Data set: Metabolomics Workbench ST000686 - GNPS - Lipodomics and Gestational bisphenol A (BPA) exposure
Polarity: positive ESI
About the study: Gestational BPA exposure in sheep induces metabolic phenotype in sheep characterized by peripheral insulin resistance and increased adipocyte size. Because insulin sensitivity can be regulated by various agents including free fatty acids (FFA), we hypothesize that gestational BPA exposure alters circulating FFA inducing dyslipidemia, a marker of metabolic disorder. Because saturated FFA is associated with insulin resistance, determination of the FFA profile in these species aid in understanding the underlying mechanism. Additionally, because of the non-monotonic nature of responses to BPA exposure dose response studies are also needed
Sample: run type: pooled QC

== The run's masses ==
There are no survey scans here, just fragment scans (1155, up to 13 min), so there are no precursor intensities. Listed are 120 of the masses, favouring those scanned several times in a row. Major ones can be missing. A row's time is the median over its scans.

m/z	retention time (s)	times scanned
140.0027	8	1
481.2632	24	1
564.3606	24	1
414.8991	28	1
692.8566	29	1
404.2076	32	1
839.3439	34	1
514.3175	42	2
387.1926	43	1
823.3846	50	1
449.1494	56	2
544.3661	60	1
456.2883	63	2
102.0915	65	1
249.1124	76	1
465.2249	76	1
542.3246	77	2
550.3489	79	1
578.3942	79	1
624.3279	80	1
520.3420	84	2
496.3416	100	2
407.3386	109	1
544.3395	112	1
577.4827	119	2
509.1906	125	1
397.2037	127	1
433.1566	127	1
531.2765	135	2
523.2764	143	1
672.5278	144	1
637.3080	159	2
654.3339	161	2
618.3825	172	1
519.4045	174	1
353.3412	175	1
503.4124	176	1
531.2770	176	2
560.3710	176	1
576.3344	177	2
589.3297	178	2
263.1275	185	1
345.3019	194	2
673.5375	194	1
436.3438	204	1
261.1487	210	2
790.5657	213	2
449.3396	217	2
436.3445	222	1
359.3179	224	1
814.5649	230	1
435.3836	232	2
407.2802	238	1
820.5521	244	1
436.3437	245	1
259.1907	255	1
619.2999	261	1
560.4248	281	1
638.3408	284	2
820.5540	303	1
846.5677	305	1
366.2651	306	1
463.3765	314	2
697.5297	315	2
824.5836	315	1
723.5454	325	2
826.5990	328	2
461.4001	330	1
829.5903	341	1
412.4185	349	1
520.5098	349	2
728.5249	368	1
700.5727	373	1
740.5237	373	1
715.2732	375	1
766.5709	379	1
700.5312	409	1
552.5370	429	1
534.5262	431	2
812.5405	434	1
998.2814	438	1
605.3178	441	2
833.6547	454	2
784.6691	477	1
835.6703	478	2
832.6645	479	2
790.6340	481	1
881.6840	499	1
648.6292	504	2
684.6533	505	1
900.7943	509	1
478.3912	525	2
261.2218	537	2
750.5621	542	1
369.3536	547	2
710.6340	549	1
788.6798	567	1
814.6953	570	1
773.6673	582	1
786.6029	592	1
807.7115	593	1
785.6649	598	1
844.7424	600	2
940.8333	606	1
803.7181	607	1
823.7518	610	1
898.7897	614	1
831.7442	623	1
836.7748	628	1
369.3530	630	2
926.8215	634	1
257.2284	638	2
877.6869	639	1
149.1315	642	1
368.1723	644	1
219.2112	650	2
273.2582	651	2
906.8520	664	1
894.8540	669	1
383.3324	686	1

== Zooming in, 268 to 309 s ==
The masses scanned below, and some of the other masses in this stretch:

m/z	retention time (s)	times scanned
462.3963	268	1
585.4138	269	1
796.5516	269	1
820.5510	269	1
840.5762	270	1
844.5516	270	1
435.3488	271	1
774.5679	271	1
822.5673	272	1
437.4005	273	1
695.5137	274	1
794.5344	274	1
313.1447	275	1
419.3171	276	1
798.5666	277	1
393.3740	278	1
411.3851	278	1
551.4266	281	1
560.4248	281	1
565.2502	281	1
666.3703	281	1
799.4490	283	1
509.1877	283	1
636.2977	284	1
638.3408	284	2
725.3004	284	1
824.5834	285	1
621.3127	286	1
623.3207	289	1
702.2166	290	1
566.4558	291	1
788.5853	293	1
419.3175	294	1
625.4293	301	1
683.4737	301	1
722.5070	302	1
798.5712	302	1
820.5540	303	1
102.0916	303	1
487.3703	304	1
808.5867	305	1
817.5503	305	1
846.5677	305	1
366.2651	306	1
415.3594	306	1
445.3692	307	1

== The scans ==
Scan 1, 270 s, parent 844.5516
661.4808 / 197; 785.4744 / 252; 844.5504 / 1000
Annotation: Likely the lipid PC 38:6;O (C46H80NO9P, [M+Na]+). Confidence 0.79.
Peaks:
  844.5504 C46H80NNaO9P+ (precursor)
  785.4744 C43H71NaO9P+ (loss of C3H9N)

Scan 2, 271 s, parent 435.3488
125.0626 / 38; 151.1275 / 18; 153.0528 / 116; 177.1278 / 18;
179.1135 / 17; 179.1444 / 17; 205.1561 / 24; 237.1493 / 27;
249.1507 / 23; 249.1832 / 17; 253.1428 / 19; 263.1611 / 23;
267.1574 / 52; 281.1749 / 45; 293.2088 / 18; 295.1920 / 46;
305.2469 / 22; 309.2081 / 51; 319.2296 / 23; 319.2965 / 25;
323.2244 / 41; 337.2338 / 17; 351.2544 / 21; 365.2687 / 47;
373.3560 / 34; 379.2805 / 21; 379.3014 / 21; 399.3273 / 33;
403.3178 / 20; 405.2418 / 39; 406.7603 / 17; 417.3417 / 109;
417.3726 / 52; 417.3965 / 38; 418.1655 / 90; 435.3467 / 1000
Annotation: Best ion formula, uncertain: C27H47O4+.

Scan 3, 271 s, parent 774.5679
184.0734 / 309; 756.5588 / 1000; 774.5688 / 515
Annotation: Likely the lipid PC 34:2;O (C42H80NO9P, [M+H]+). Confidence 0.75.
Peaks:
  774.5688 C42H81NO9P+ (precursor)
  756.5588 C42H79NO8P+ (loss of H2O)
  184.0734 C5H15NO4P+

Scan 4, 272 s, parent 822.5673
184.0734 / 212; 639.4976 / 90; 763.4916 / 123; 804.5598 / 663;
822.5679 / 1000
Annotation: Elutes with scan 1, and the two masses fit one molecule, C46H80NO9P, as [M+Na]+ there and [M+H]+ here. That would make the ion C46H81NO9P+.

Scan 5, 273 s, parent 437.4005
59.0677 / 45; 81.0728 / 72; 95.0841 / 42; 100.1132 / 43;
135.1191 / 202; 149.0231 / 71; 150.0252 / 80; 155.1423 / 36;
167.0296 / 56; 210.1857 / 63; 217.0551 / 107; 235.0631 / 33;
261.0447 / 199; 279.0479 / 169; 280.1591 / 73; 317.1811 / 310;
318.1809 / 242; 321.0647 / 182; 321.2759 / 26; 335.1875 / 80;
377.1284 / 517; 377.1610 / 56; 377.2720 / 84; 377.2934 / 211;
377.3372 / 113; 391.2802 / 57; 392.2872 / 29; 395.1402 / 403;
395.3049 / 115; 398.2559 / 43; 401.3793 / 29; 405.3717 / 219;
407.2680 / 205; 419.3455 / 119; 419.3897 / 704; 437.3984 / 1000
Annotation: Best ion formula, uncertain: C28H53O3+.

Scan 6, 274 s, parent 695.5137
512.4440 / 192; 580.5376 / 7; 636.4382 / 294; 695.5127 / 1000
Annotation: C37H73N2NaO6P+; most likely C37H73N2O6P as [M+Na]+. No structure assigned. Confidence 0.99.
Peaks:
  695.5127 C37H73N2NaO6P+ (precursor)
  636.4382 C34H64NNaO6P+ (loss of C3H9N)

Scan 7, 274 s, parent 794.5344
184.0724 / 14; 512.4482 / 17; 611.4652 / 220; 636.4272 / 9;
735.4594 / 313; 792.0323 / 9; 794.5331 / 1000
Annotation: Likely the lipid PC 34:3;O (C42H78NO9P, [M+Na]+). Confidence 0.82.
Peaks:
  794.5331 C42H78NNaO9P+ (precursor)
  735.4594 C39H69NaO9P+ (loss of C3H9N)
  512.4482 C34H58NO2+

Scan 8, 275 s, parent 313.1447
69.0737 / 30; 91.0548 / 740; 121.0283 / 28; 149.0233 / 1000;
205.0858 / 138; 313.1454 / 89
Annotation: [M+H]+ of C19H20O4; probably Benzyl butyl phthalate, CCCCOC(=O)c1ccccc1C(=O)OCc1ccccc1 or a near isomer. Confidence 0.90.
Peaks:
  313.1454 C19H21O4+ (precursor)
  205.0858 C12H13O3+ (loss of C7H8O)
  149.0233 C8H5O3+ (loss of C11H16O)
  91.0548 C7H7+

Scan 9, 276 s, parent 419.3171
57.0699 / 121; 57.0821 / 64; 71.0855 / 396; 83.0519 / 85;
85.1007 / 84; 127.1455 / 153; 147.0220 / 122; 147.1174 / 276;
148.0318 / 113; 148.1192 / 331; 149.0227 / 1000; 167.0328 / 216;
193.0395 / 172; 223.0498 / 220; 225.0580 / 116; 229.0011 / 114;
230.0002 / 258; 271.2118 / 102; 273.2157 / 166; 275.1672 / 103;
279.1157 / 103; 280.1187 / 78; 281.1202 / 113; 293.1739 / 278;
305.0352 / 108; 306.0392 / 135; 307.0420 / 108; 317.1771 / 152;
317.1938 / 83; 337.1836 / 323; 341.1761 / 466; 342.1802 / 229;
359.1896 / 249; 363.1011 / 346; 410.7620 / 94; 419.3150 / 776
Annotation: Composition C26H43O4+; not identified further.

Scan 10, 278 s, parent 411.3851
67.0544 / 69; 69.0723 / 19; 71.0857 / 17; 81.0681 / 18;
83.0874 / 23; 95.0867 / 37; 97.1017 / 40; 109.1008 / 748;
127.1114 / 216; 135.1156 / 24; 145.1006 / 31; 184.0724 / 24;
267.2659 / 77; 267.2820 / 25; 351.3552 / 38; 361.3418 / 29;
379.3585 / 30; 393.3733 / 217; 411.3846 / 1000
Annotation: Composition C26H51O3+; not identified further. Confidence 1.00.
Peaks:
  411.3846 C26H51O3+ (precursor)
  393.3733 C26H49O2+ (loss of H2O)
  145.1006 C11H13+
  127.1114 C8H15O+
  109.1008 C8H13+
  97.1017 C7H13+
  67.0544 C5H7+

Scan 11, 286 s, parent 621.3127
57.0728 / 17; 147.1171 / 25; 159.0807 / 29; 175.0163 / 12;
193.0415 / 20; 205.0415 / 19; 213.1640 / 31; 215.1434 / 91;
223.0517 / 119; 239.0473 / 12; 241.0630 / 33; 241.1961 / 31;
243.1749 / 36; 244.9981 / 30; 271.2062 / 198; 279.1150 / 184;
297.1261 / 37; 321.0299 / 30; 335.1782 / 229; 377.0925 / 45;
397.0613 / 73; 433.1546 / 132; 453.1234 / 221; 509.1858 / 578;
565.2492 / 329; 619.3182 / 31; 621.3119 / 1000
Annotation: C33H51O7P2+; most likely C33H50O7P2 as [M+H]+. No structure assigned. Confidence 0.96. Class: Benzene and substituted derivatives.
Peaks:
  621.3119 C33H51O7P2+ (precursor)
  565.2492 C29H43O7P2+ (loss of C4H8)
  509.1858 C25H35O7P2+ (loss of C8H16)
  453.1234 C21H27O7P2+ (loss of C12H24)
  433.1546 C19H31O7P2+ (loss of C14H20)
  397.0613 C17H19O7P2+
  377.0925 C15H23O7P2+
  279.1150 C15H20O3P+
  271.2062 C19H27O+
  244.9981 C5H11O7P2+
  243.1749 C17H23O+
  241.1961 C18H25+
  241.0630 C11H14O4P+
  223.0517 C11H12O3P+
  215.1434 C15H19O+
  213.1640 C16H21+
  159.0807 C11H11O+
  147.1171 C11H15+

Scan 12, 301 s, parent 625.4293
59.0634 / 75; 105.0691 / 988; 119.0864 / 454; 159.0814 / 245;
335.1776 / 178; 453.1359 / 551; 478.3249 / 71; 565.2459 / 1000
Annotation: Best ion formula, uncertain: C42H57O4+. Confidence 0.66.
Peaks:
  335.1776 C26H23+
  159.0814 C11H11O+
  119.0864 C9H11+
  105.0691 C8H9+

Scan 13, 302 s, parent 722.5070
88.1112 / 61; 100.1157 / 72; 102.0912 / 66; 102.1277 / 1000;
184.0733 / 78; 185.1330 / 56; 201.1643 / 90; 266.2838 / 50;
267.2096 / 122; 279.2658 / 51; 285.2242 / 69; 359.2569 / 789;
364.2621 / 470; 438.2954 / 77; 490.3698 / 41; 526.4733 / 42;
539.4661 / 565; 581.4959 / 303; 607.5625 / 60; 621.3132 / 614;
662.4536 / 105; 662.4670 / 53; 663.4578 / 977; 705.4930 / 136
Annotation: Fragments with one fitting formula: 102.1277 C6H16N+, 88.1112 C5H14N+. No formula scored well. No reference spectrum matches.

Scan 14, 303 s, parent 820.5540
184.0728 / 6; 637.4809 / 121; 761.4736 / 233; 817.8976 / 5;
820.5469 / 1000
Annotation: C44H80NNaO9P+; most likely C44H80NO9P as [M+Na]+. No structure assigned. Confidence 0.92.
Peaks:
  820.5469 C44H80NNaO9P+ (precursor)
  761.4736 C41H71NaO9P+ (loss of C3H9N)

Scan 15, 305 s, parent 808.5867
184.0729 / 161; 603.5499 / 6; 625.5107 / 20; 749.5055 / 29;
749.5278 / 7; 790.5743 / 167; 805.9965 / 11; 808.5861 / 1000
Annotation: C46H83NO8P+; most likely C46H82NO8P as [M+H]+. No structure assigned. Confidence 0.92.
Peaks:
  808.5861 C46H83NO8P+ (precursor)
  790.5743 C46H81NO7P+ (loss of H2O)
  184.0729 C5H15NO4P+

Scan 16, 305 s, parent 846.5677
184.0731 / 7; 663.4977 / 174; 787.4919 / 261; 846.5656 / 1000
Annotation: Lipid PC 38:5;O (C46H82NO9P, [M+Na]+); chains and positions are not fixed. Confidence 0.94.
Peaks:
  846.5656 C46H82NNaO9P+ (precursor)
  787.4919 C43H73NaO9P+ (loss of C3H9N)

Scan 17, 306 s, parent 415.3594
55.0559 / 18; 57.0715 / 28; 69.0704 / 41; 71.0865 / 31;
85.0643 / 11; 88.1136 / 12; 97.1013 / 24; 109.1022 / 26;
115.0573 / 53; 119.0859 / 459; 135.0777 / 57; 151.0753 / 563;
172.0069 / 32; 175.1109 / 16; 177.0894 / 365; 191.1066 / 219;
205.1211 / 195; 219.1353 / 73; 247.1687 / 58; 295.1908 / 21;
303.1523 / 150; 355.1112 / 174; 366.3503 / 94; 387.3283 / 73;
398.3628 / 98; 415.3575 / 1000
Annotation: Composition C28H47O2+; not identified further. Confidence 0.98.
Chance of each structure for C28H46O2 [M+H]+:
  CC(C)=CCCC(C)CCCC(C)CCCC1(C)CCc2cc(O)c(C)c(C)c2O1: 15%
  CC(=CCCC(C)CCCC1(C)CCc2c(C)c(O)cc(C)c2O1)CCCC(C)C: 8%
  CC(=CCC1=CC(=O)C(C)=C(C)C1=O)CCCC(C)CCCC(C)CCCC(C)C: 7%
  other: 70%
Peaks:
  415.3575 C28H47O2+ (precursor)
  387.3283 C26H43O2+ (loss of C2H4)
  247.1687 C16H23O2+ (loss of C12H24)
  191.1066 C12H15O2+
  151.0753 C9H11O2+
  119.0859 C9H11+
  109.1022 C8H13+
  97.1013 C7H13+
  71.0865 C5H11+
  69.0704 C5H9+

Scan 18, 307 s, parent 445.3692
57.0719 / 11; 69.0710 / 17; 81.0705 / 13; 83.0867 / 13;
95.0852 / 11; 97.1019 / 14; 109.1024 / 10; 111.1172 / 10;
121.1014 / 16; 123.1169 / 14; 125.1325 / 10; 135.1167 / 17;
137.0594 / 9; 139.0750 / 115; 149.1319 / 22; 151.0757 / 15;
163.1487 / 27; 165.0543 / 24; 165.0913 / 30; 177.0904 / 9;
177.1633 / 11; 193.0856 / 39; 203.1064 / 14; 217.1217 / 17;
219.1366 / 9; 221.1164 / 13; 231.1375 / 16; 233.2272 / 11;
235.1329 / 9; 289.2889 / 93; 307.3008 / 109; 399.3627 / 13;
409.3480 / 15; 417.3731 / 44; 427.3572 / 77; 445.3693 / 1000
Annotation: Composition C29H49O3+; not identified further. Confidence 0.98.
Peaks:
  445.3693 C29H49O3+ (precursor)
  427.3572 C29H47O2+ (loss of H2O)
  417.3731 C28H49O2+ (loss of CO)
  409.3480 C29H45O+ (loss of 2 H2O)
  399.3627 C28H47O+ (loss of CH2O2)
  307.3008 C21H39O+ (loss of C8H10O2)
  289.2889 C21H37+ (loss of C8H12O3)
  235.1329 C14H19O3+
  233.2272 C17H29+
  231.1375 C15H19O2+
  221.1164 C13H17O3+
  217.1217 C14H17O2+
  203.1064 C13H15O2+
  193.0856 C11H13O3+
  177.1633 C13H21+
  177.0904 C11H13O2+
  165.0913 C10H13O2+
  165.0543 C9H9O3+
  163.1487 C12H19+
  151.0757 C9H11O2+
  149.1319 C11H17+
  139.0750 C8H11O2+
  137.0594 C8H9O2+
  135.1167 C10H15+
  125.1325 C9H17+
  123.1169 C9H15+
  121.1014 C9H13+
  111.1172 C8H15+
  97.1019 C7H13+
  95.0852 C7H11+
  81.0705 C6H9+
  69.0710 C5H9+

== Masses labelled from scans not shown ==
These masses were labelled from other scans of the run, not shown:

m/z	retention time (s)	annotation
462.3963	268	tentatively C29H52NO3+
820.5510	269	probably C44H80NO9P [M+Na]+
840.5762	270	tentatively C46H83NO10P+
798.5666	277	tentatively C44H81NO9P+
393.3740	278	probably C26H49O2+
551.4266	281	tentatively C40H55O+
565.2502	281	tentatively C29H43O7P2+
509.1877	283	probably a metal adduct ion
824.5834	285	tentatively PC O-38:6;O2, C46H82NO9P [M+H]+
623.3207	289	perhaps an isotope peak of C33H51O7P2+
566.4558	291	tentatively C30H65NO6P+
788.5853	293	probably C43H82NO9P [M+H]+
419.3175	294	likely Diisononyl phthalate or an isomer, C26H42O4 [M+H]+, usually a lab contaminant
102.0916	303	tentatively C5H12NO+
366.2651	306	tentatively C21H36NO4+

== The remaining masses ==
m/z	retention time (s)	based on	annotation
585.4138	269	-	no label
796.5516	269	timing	probably [M+Na]+ of the molecule that gives 774.5679 (likely PC 34:2;O)
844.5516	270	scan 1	likely PC 38:6;O, C46H80NO9P [M+Na]+
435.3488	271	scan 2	tentatively C27H47O4+
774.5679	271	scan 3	likely PC 34:2;O, C42H80NO9P [M+H]+
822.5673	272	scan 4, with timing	probably [M+H]+ of the molecule that gives 844.5516 (likely PC 38:6;O)
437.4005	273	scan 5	tentatively C28H53O3+
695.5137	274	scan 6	probably C37H73N2O6P [M+Na]+
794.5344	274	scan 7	likely PC 34:3;O, C42H78NO9P [M+Na]+
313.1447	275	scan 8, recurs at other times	likely Benzyl butyl phthalate or an isomer, C19H20O4 [M+H]+, usually a lab contaminant (perhaps background, or a peak's tail)
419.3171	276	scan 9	probably C26H43O4+
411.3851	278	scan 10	C26H51O3+
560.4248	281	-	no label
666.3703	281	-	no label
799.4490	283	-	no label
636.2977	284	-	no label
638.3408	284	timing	probably [M+NH4]+ of the molecule that gives 621.3127 (C33H50O7P2)
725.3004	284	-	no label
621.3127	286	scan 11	probably C33H50O7P2 [M+H]+
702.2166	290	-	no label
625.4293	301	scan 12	tentatively C42H57O4+
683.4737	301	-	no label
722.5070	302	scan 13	no label
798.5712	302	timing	probably [M+H]+ of the molecule that gives 820.5540 (C44H80NO9P)
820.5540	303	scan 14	probably C44H80NO9P [M+Na]+
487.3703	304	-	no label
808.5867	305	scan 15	probably C46H82NO8P [M+H]+
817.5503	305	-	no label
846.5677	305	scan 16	PC 38:5;O, C46H82NO9P [M+Na]+
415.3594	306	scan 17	C28H47O2+
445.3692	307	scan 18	C29H49O3+

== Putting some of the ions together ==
- At 270 s, 2 masses probably come from one molecule, likely PC 38:6;O (C46H80NO9P): 844.5516 [M+Na]+ and 822.5673 [M+H]+.
- At 271 s, 2 masses probably come from one molecule, likely PC 34:2;O (C42H80NO9P): 774.5679 [M+H]+ and 796.5516 [M+Na]+.
- At 286 s, 2 masses probably come from one molecule, C33H50O7P2: 621.3127 [M+H]+ and 638.3408 [M+NH4]+.
- At 303 s, 2 masses probably come from one molecule, C44H80NO9P: 820.5540 [M+Na]+ and 798.5712 [M+H]+.